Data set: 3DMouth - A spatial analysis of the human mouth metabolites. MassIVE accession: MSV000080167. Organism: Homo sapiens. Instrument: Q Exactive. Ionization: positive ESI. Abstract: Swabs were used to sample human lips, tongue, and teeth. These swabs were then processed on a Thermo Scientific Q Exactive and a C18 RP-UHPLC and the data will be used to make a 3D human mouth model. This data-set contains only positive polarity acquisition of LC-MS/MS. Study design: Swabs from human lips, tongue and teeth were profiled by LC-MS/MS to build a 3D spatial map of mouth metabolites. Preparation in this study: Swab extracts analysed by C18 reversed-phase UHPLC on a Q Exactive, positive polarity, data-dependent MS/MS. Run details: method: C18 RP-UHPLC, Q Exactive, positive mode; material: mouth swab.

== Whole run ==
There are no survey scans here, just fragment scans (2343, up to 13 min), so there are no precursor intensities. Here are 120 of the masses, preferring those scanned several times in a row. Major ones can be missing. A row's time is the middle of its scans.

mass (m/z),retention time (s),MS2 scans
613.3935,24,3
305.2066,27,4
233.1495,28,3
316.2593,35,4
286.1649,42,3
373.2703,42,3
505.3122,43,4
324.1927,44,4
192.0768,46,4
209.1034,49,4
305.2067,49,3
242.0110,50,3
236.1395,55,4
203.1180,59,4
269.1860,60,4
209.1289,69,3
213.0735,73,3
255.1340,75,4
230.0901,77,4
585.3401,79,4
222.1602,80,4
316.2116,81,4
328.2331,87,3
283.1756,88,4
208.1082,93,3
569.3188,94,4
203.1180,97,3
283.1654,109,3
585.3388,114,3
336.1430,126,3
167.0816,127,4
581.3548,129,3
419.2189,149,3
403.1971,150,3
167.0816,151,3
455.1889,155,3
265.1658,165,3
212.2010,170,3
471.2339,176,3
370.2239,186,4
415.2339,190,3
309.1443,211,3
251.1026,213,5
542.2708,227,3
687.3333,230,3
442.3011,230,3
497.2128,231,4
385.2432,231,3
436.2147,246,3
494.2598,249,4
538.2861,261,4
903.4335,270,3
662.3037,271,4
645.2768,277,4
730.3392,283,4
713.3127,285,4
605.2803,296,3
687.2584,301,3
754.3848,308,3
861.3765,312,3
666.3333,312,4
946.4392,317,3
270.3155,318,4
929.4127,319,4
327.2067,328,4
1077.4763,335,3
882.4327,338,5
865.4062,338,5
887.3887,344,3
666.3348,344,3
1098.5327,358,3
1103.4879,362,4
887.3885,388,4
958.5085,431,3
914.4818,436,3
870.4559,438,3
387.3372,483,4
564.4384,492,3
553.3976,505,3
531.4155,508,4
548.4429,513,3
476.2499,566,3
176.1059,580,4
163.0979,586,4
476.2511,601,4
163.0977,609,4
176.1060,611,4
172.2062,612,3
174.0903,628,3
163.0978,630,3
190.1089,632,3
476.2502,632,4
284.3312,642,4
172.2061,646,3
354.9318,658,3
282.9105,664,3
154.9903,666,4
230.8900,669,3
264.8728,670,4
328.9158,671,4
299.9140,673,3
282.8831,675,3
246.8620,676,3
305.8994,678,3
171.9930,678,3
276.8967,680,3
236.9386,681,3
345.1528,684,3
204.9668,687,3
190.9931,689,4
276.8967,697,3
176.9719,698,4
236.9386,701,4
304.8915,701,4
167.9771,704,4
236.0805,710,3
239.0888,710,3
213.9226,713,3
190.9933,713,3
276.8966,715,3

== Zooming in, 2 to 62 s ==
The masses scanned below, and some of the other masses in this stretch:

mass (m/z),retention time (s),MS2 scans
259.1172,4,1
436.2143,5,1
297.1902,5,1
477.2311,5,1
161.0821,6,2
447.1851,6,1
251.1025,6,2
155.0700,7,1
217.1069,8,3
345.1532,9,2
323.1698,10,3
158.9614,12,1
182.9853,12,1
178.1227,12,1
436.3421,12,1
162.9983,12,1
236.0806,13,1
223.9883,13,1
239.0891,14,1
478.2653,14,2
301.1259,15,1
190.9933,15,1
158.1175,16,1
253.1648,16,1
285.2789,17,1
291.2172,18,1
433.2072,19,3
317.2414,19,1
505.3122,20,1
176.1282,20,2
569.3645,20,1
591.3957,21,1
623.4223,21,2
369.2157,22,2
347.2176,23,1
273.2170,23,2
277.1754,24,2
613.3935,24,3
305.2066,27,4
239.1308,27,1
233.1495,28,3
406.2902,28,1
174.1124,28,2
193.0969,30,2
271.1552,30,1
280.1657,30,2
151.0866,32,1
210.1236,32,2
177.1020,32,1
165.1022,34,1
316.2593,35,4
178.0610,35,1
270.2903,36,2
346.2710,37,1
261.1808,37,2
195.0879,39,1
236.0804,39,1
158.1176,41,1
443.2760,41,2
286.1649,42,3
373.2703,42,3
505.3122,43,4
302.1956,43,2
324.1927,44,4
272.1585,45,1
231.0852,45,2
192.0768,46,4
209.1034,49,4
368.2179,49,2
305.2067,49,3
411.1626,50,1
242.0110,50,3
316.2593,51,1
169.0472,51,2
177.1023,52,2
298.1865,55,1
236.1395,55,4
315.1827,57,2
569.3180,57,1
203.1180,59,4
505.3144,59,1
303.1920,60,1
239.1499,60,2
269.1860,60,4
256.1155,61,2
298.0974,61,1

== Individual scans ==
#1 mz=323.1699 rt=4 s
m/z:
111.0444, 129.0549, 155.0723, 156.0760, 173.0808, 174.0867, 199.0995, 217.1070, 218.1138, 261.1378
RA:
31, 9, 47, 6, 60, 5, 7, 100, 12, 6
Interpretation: Composition C14H27O8+; not identified further. Likely class: Fatty Acyls.
Peak formulas, by exact mass:
- 111.0444: C6H7O2+
- 129.0549: C6H9O3+
- 173.0808: C8H13O4+
- 217.1070: C10H17O5+

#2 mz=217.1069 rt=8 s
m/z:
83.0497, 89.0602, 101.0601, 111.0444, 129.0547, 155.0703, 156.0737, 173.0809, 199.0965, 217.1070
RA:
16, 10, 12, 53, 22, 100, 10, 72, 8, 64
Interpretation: Composition C10H17O5+; not identified further.
Peak formulas, by exact mass:
- 83.0497: C5H7O+
- 89.0602: C4H9O2+
- 101.0601: C5H9O2+
- 111.0444: C6H7O2+
- 129.0547: C6H9O3+ (C4H8O2 lost)
- 173.0809: C8H13O4+ (C2H4O lost)
- 199.0965: C10H15O4+ (H2O lost)
- 217.1070: C10H17O5+ precursor

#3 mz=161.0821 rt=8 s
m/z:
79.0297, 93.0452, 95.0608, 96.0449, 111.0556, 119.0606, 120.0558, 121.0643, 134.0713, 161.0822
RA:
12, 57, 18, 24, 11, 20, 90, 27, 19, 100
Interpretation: Composition C8H9N4+; not identified further.
Peak formulas, by exact mass:
- 79.0297: C4H3N2+ (C4H6N2 lost)
- 93.0452: C5H5N2+ (C3H4N2 lost)
- 95.0608: C5H7N2+ (C3H2N2 lost)
- 119.0606: C7H7N2+ (CH2N2 lost)
- 120.0558: C6H6N3+ (C2H3N lost)
- 121.0643: C6H7N3+•
- 134.0713: C7H8N3+ (HCN lost)
- 161.0822: C8H9N4+ precursor

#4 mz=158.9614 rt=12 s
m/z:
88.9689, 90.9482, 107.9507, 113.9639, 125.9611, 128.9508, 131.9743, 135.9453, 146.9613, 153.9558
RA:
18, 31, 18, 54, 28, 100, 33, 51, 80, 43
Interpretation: Reads as salt cluster ion.

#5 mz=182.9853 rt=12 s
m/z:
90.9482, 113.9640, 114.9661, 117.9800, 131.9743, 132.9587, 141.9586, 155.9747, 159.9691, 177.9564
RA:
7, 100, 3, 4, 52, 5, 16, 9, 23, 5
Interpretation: Reads as inorganic or metal-containing ion.

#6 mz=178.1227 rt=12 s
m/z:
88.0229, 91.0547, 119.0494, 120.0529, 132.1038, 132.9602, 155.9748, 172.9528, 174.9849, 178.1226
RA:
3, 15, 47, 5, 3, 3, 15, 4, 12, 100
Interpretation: Tentative composition C11H16NO+.
Peak formulas, by exact mass:
- 91.0547: C7H7+ (C4H9NO lost)
- 119.0494: C8H7O+ (C3H9N lost)
- 178.1226: C11H16NO+ precursor

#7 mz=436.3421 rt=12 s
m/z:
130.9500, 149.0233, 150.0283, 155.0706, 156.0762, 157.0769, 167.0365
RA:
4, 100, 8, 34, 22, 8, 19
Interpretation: Likely formula C26H42O4 ([M+NH4]+, ion C26H46NO4+). Likely class: Benzene and substituted derivatives. A better scan would help confirm this.
Structure candidates for C26H42O4 [M+NH4]+, most likely first:
- Dinonyl phthalate, CCCCCCCCCOC(=O)c1ccccc1C(=O)OCCCCCCCCC: 7%
- dinonan-2-yl benzene-1,3-dicarboxylate, CCCCCCCC(C)OC(=O)c1cccc(C(=O)OC(C)CCCCCCC)c1: 3%
- none of these: 90%
Peak formulas, by exact mass:
- 149.0233: C8H5O3+

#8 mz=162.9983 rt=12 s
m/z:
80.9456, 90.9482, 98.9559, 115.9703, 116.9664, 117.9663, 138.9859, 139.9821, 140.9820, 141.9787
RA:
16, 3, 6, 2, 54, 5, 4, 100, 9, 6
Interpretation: Reads as inorganic or metal-containing ion.

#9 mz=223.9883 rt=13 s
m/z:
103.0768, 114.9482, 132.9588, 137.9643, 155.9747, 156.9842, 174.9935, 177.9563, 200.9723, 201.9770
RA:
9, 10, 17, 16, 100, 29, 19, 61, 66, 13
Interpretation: Reads as inorganic or metal-containing ion.

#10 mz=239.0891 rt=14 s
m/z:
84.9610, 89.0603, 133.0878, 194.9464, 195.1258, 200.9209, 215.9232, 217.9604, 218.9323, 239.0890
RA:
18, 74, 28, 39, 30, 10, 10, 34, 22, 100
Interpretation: Composition C10H16NaO5+; not identified further. This ion alone may not settle the call. Much of the strong signal is not assigned to this ion.

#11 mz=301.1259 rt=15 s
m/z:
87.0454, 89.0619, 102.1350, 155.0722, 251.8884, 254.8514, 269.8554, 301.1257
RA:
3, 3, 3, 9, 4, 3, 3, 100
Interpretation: Tentative composition C12H22NaO7+. A better scan would help confirm this.

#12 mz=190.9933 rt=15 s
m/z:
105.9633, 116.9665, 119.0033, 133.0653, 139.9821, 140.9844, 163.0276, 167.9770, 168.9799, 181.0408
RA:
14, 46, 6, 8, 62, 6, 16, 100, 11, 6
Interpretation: Reads as inorganic or metal-containing ion.

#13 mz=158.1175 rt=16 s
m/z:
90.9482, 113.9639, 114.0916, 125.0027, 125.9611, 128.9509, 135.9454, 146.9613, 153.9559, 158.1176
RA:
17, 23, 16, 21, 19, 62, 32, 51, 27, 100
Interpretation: Composition C8H16NO2+; not identified further. A better scan would help confirm this. Much of the strong signal is not assigned to this ion.

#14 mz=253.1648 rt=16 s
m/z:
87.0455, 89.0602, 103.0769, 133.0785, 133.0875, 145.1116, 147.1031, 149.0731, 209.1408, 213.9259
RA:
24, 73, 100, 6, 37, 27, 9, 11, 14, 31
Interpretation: Composition C11H25O6+; not identified further. A better scan would help confirm this. Much of the strong signal is not assigned to this ion.

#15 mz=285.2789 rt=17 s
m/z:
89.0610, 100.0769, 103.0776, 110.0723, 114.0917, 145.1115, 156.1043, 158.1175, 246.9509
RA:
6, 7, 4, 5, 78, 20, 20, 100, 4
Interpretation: Tentative composition C18H37O2+. Much of the strong signal is not assigned to this ion.

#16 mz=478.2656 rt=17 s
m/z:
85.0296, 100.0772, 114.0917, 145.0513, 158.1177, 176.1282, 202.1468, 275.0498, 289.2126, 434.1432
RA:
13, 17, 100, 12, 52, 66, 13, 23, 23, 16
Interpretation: Fragments with one fitting formula: 114.0917 C6H12NO+.

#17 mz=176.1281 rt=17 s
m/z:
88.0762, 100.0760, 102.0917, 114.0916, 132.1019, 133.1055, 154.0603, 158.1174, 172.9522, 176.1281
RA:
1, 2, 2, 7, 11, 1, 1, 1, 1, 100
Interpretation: Composition C8H18NO3+; not identified further.
Peak formulas, by exact mass:
- 88.0762: C4H10NO+ (C4H8O2 lost)
- 100.0760: C5H10NO+ (C3H8O2 lost)
- 102.0917: C5H12NO+ (C3H6O2 lost)
- 114.0916: C6H12NO+ (C2H6O2 lost)
- 132.1019: C6H14NO2+ (C2H4O lost)
- 158.1174: C8H16NO2+ (H2O lost)
- 176.1281: C8H18NO3+ precursor

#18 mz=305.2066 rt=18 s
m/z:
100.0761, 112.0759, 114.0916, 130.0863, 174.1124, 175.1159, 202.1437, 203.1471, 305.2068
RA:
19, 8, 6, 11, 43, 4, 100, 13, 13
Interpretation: Candidate ion formulas, none certain: C14H29N2O5+ 0.67. If right, neutral C14H28N2O5, [M+H]+. If C14H29N2O5+: assigned product ions: 202.1437 C10H20NO3+, 174.1124 C8H16NO3+, 130.0863 C6H12NO2+, 114.0916 C6H12NO+, 112.0759 C6H10NO+, 100.0761 C5H10NO+.

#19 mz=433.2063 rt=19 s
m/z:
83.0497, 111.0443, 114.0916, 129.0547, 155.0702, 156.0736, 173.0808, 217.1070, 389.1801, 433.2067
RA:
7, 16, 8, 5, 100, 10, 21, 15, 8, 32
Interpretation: Tentatively 1,4,7,14,17,20-hexaoxacyclohexacosane-8,13,21,26-tetrone, O=C1CCCCC(=O)OCCOCCOC(=O)CCCCC(=O)OCCOCCO1 (C20H32O10, [M+H]+). Likely class: Carboxylic acids and derivatives.
Structure candidates for C20H32O10 [M+H]+, most likely first:
- 1,4,7,14,17,20-hexaoxacyclohexacosane-8,13,21,26-tetrone, O=C1CCCCC(=O)OCCOCCOC(=O)CCCCC(=O)OCCOCCO1: 67%
- none of these: 33%
Peak formulas, by exact mass:
- 83.0497: C5H7O+
- 111.0443: C6H7O2+
- 129.0547: C6H9O3+
- 173.0808: C8H13O4+
- 217.1070: C10H17O5+
- 389.1801: C18H29O9+ (C2H4O lost)
- 433.2067: C20H33O10+ precursor

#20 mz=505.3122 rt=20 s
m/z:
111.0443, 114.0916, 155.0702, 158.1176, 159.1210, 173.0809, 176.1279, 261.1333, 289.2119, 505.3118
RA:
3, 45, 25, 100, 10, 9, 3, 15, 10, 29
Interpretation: Tentative composition C24H45N2O9+.
Peak formulas, by exact mass:
- 114.0916: C6H12NO+
- 158.1176: C8H16NO2+
- 173.0809: C8H13O4+
- 261.1333: C12H21O6+
- 289.2119: C14H29N2O4+
- 505.3118: C24H45N2O9+ precursor

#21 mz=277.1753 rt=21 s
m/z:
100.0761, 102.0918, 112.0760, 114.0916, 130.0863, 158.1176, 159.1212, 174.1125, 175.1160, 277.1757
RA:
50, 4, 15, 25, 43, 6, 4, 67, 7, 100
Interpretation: Likely formula C12H24N2O5 ([M+H]+, ion C12H25N2O5+). Likely class: Oxazinanes.
Structure candidates for C12H24N2O5 [M+H]+, most likely first:
- [O-][N+]1(CCOCC[N+]2([O-])CCOCC2)CCOCC1 (in silico): 15%
- 4-[2-(2-morpholin-4-yloxyethoxy)ethoxy]morpholine, C(CON1CCOCC1)OCCON1CCOCC1: 4%
- none of these: 81%
Peak formulas, by exact mass:
- 100.0761: C5H10NO+
- 102.0918: C5H12NO+
- 112.0760: C6H10NO+
- 114.0916: C6H12NO+
- 130.0863: C6H12NO2+
- 158.1176: C8H16NO2+
- 174.1125: C8H16NO3+
- 277.1757: C12H25N2O5+ precursor

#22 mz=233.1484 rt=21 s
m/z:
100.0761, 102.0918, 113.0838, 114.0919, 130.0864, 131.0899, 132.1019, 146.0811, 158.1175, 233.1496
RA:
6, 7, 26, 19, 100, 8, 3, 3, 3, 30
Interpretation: Likely formula C10H20N2O4 ([M+H]+, ion C10H21N2O4+).
Structure candidates for C10H20N2O4 [M+H]+, most likely first:
- [O-][N+]1(CC[N+]2([O-])CCOCC2)CCOCC1 (in silico): 12%
- none of these: 88%
Peak formulas, by exact mass:
- 100.0761: C5H10NO+
- 102.0918: C5H12NO+
- 114.0919: C6H12NO+
- 130.0864: C6H12NO2+
- 233.1496: C10H21N2O4+ precursor

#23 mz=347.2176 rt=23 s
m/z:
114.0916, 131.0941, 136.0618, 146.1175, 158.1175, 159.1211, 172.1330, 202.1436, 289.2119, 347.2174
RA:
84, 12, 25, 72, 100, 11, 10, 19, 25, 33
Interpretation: Candidate ion formulas, none certain: C16H31N2O6+ 0.45.

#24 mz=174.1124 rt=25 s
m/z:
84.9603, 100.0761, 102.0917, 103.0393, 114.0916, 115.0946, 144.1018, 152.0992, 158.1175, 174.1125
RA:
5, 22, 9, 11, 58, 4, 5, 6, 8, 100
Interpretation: Likely formula C8H15NO3 ([M+H]+, ion C8H16NO3+).
Peak formulas, by exact mass:
- 100.0761: C5H10NO+ (C3H6O2 lost)
- 102.0917: C5H12NO+ (C3H4O2 lost)
- 103.0393: C4H7O3+ (C4H9N lost)
- 114.0916: C6H12NO+ (C2H4O2 lost)
- 144.1018: C7H14NO2+ (CH2O lost)
- 174.1125: C8H16NO3+ precursor

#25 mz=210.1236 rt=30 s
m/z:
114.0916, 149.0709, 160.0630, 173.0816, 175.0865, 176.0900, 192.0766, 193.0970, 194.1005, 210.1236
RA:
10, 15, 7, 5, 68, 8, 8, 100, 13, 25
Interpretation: Likely formula C10H15N3O2 ([M+H]+, ion C10H16N3O2+). Likely class: Benzene and substituted derivatives.
Peak formulas, by exact mass:
- 114.0916: C6H12NO+ (C4H4N2O lost)
- 149.0709: C8H9N2O+ (C2H7NO lost)
- 175.0865: C10H11N2O+ (H2O + NH3 lost)
- 193.0970: C10H13N2O2+ (NH3 lost)
- 210.1236: C10H16N3O2+ precursor

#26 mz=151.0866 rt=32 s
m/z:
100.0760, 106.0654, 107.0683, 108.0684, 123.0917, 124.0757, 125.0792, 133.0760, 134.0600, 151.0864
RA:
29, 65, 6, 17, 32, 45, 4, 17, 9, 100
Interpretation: Likely formula C8H10N2O ([M+H]+, ion C8H11N2O+).
Peak formulas, by exact mass:
- 106.0654: C7H8N+ (CH3NO lost)
- 108.0684: C6H8N2+•
- 123.0917: C7H11N2+ (CO lost)
- 124.0757: C7H10NO+ (HCN lost)
- 133.0760: C8H9N2+ (H2O lost)
- 134.0600: C8H8NO+ (NH3 lost)
- 151.0864: C8H11N2O+ precursor

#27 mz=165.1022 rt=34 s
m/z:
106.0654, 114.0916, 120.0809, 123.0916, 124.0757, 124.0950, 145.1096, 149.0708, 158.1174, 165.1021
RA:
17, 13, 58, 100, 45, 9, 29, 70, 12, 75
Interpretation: Composition C9H13N2O+; not identified further.
Peak formulas, by exact mass:
- 106.0654: C7H8N+ (C2H5NO lost)
- 120.0809: C8H10N+ (CH3NO lost)
- 123.0916: C7H11N2+ (C2H2O lost)
- 124.0757: C7H10NO+ (C2H3N lost)
- 149.0708: C8H9N2O+ (CH4 lost)
- 165.1021: C9H13N2O+ precursor

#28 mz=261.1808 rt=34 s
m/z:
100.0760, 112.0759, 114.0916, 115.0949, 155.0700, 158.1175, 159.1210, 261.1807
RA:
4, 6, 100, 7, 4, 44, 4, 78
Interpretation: Likely formula C12H24N2O4 ([M+H]+, ion C12H25N2O4+).
Structure candidates for C12H24N2O4 [M+H]+, most likely first:
- [O-][N+]1(CCOCCN2CCOCC2)CCOCC1 (in silico): 12%
- none of these: 88%
Peak formulas, by exact mass:
- 112.0759: C6H10NO+
- 114.0916: C6H12NO+
- 158.1175: C8H16NO2+
- 261.1807: C12H25N2O4+ precursor

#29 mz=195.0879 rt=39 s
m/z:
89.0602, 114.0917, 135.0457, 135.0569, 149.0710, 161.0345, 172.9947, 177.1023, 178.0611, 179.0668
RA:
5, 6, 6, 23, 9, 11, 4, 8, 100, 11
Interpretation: Composition C8H11N4O2+; not identified further.
Structure candidates for C8H10N4O2 [M+H]+, most likely first:
- [3-(carbamoylamino)phenyl]urea, NC(=O)Nc1cccc(NC(N)=O)c1: 38%
- 3-(2-carbamoylhydrazinyl)benzamide, NC(=O)NNc1cccc(C(N)=O)c1: 4%
- none of these: 58%
Peak formulas, by exact mass:
- 178.0611: C8H8N3O2+ (NH3 lost)

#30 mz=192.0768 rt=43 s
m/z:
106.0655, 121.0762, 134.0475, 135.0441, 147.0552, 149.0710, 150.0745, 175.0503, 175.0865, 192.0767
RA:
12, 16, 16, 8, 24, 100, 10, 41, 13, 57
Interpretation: Composition C9H10N3O2+; not identified further.
Peak formulas, by exact mass:
- 106.0655: C7H8N+ (C2H2N2O2 lost)
- 121.0762: C7H9N2+ (C2HNO2 lost)
- 134.0475: C7H6N2O+•
- 135.0441: C8H7O2+ (CH3N3 lost)
- 147.0552: C8H7N2O+ (CH3NO lost)
- 149.0710: C8H9N2O+ (HNCO lost)
- 175.0503: C9H7N2O2+ (NH3 lost)
- 192.0767: C9H10N3O2+ precursor

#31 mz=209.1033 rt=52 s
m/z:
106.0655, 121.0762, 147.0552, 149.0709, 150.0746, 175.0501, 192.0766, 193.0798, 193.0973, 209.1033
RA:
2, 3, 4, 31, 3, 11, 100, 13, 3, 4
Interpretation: Composition C9H13N4O2+; not identified further.
Structure candidates, most likely first:
- [3-(carbamoylamino)-4-methylphenyl]urea, Cc1ccc(NC(N)=O)cc1NC(N)=O as [M+H]+: 19%
- [3-(carbamoylamino)-2-methylphenyl]urea, Cc1c(NC(N)=O)cccc1NC(N)=O as [M+H]+: 6%
- (3-isocyanato-4-methylphenyl)urea, Cc1ccc(NC(N)=O)cc1N=C=O as [M+NH4]+: 5%
- none of these: 70%
Peak formulas, by exact mass:
- 149.0709: C8H9N2O+ (CH4N2O lost)
- 192.0766: C9H10N3O2+ (NH3 lost)
- 209.1033: C9H13N4O2+ precursor

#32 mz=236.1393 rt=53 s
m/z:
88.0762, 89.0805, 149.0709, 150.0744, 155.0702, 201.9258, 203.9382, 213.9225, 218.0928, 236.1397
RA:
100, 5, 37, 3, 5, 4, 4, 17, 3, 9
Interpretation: Likely formula C12H17N3O2 ([M+H]+, ion C12H18N3O2+).
Structure candidates for C12H17N3O2 [M+H]+, most likely first:
- N-(3-amino-4-methylphenyl)morpholine-4-carboxamide, Cc1ccc(NC(=O)N2CCOCC2)cc1N: 23%
- N-(5-amino-2-methylphenyl)morpholine-4-carboxamide, Cc1ccc(N)cc1NC(=O)N1CCOCC1: 5%
- none of these: 72%
Peak formulas, by exact mass:
- 88.0762: C4H10NO+
- 149.0709: C8H9N2O+ (C4H9NO lost)
- 236.1397: C12H18N3O2+ precursor

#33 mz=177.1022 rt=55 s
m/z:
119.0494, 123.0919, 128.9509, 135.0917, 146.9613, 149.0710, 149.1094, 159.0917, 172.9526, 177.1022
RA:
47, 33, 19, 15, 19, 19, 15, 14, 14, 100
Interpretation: Likely formula C10H12N2O ([M+H]+, ion C10H13N2O+).
Structure candidates for C10H12N2O [M+H]+, most likely first:
- N-(3-amino-4-methylphenyl)prop-2-enamide, C=CC(=O)Nc1ccc(C)c(N)c1: 17%
- none of these: 83%
Peak formulas, by exact mass:
- 119.0494: C8H7O+ (C2H6N2 lost)
- 123.0919: C7H11N2+ (C3H2O lost)
- 135.0917: C8H11N2+ (C2H2O lost)
- 149.0710: C8H9N2O+ (C2H4 lost)
- 159.0917: C10H11N2+ (H2O lost)
- 177.1022: C10H13N2O+ precursor

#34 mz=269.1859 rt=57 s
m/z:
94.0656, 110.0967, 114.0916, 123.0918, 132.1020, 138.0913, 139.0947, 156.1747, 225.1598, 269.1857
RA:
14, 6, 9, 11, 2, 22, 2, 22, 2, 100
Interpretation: Composition C14H25N2O3+; not identified further.
Peak formulas, by exact mass:
- 94.0656: C6H8N+
- 110.0967: C7H12N+
- 114.0916: C6H12NO+
- 123.0918: C7H11N2+
- 132.1020: C6H14NO2+
- 138.0913: C8H12NO+
- 156.1747: C10H22N+
- 225.1598: C12H21N2O2+ (C2H4O lost)
- 269.1857: C14H25N2O3+ precursor

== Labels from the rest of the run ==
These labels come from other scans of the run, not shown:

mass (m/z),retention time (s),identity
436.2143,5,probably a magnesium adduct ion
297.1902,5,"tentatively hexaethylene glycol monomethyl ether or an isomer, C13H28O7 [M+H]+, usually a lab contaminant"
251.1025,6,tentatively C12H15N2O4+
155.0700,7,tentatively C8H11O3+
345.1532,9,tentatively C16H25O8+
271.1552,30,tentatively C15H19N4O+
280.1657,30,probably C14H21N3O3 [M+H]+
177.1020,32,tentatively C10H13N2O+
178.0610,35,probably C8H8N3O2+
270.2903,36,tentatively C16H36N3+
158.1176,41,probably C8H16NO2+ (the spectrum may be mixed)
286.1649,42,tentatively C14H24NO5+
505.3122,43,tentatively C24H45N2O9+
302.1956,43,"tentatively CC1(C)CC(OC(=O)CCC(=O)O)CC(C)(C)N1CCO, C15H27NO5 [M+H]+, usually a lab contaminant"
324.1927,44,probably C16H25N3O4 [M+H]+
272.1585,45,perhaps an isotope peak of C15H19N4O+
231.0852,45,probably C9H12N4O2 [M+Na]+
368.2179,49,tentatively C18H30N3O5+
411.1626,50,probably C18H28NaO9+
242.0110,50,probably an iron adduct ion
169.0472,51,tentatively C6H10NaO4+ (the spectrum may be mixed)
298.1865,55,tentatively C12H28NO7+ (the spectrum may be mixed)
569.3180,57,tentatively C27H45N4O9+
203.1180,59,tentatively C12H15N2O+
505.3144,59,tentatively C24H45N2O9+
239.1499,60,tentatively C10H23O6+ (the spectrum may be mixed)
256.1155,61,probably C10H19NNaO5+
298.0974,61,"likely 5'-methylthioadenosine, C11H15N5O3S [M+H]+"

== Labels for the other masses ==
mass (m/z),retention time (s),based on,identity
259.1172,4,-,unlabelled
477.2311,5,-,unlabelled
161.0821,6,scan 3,C8H9N4+
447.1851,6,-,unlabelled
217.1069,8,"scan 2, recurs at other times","C10H17O5+ (perhaps background, or a peak's tail)"
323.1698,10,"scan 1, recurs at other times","C14H27O8+ (perhaps background, or a peak's tail)"
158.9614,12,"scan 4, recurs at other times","probably a salt cluster ion (perhaps background, or a peak's tail)"
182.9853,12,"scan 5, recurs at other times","probably an inorganic or metal-containing ion (perhaps background, or a peak's tail)"
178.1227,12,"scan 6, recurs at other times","tentatively C11H16NO+ (perhaps background, or a peak's tail)"
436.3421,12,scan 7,probably C26H42O4 [M+NH4]+
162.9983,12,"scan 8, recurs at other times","probably an inorganic or metal-containing ion (perhaps background, or a peak's tail)"
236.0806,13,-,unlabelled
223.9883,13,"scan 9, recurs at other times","probably an inorganic or metal-containing ion (perhaps background, or a peak's tail)"
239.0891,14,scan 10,probably C10H16NaO5+ (the spectrum may be mixed)
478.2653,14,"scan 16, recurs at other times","unlabelled (perhaps background, or a peak's tail)"
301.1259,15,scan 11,tentatively C12H22NaO7+
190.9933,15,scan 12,probably an inorganic or metal-containing ion
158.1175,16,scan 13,probably C8H16NO2+ (the spectrum may be mixed)
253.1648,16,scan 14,probably C11H25O6+ (the spectrum may be mixed)
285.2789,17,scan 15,tentatively C18H37O2+ (the spectrum may be mixed)
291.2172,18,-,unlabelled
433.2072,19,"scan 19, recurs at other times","tentatively 1,4,7,14,17,20-hexaoxacyclohexacosane-8,13,21,26-tetrone, C20H32O10 [M+H]+, usually a lab contaminant (perhaps background, or a peak's tail)"
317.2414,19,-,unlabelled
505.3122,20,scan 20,tentatively C24H45N2O9+
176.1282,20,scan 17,C8H18NO3+
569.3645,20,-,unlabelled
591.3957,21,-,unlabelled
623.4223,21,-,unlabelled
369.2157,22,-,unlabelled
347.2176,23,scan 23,unlabelled
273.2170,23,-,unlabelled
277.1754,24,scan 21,probably C12H24N2O5 [M+H]+
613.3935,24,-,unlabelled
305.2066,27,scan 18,unlabelled
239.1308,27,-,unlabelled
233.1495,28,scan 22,probably C10H20N2O4 [M+H]+
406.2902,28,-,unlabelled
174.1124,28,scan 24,probably C8H15NO3 [M+H]+
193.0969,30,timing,probably [M+H-NH3]+ of the molecule that gives 210.1236 (C10H15N3O2)
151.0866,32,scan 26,probably C8H10N2O [M+H]+
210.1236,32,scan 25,probably C10H15N3O2 [M+H]+
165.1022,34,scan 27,C9H13N2O+
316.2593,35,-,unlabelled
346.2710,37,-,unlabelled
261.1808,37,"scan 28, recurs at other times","probably C12H24N2O4 [M+H]+ (perhaps background, or a peak's tail)"
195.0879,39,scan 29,C8H11N4O2+
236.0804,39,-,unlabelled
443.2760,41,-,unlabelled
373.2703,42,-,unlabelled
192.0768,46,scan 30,C9H10N3O2+
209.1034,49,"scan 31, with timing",probably [M+H]+ of the molecule that gives 231.0852 (C9H12N4O2)
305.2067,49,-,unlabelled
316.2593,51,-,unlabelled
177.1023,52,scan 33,probably C10H12N2O [M+H]+
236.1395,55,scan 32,probably C12H17N3O2 [M+H]+
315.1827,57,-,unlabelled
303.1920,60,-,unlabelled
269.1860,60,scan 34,C14H25N2O3+

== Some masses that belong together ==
- At 32 s, 2 masses probably come from one molecule, C10H15N3O2: 210.1236 [M+H]+ and 193.0969 [M+H-NH3]+.
- At 45 s, 2 masses probably come from one molecule, C9H12N4O2: 231.0852 [M+Na]+ and 209.1034 [M+H]+.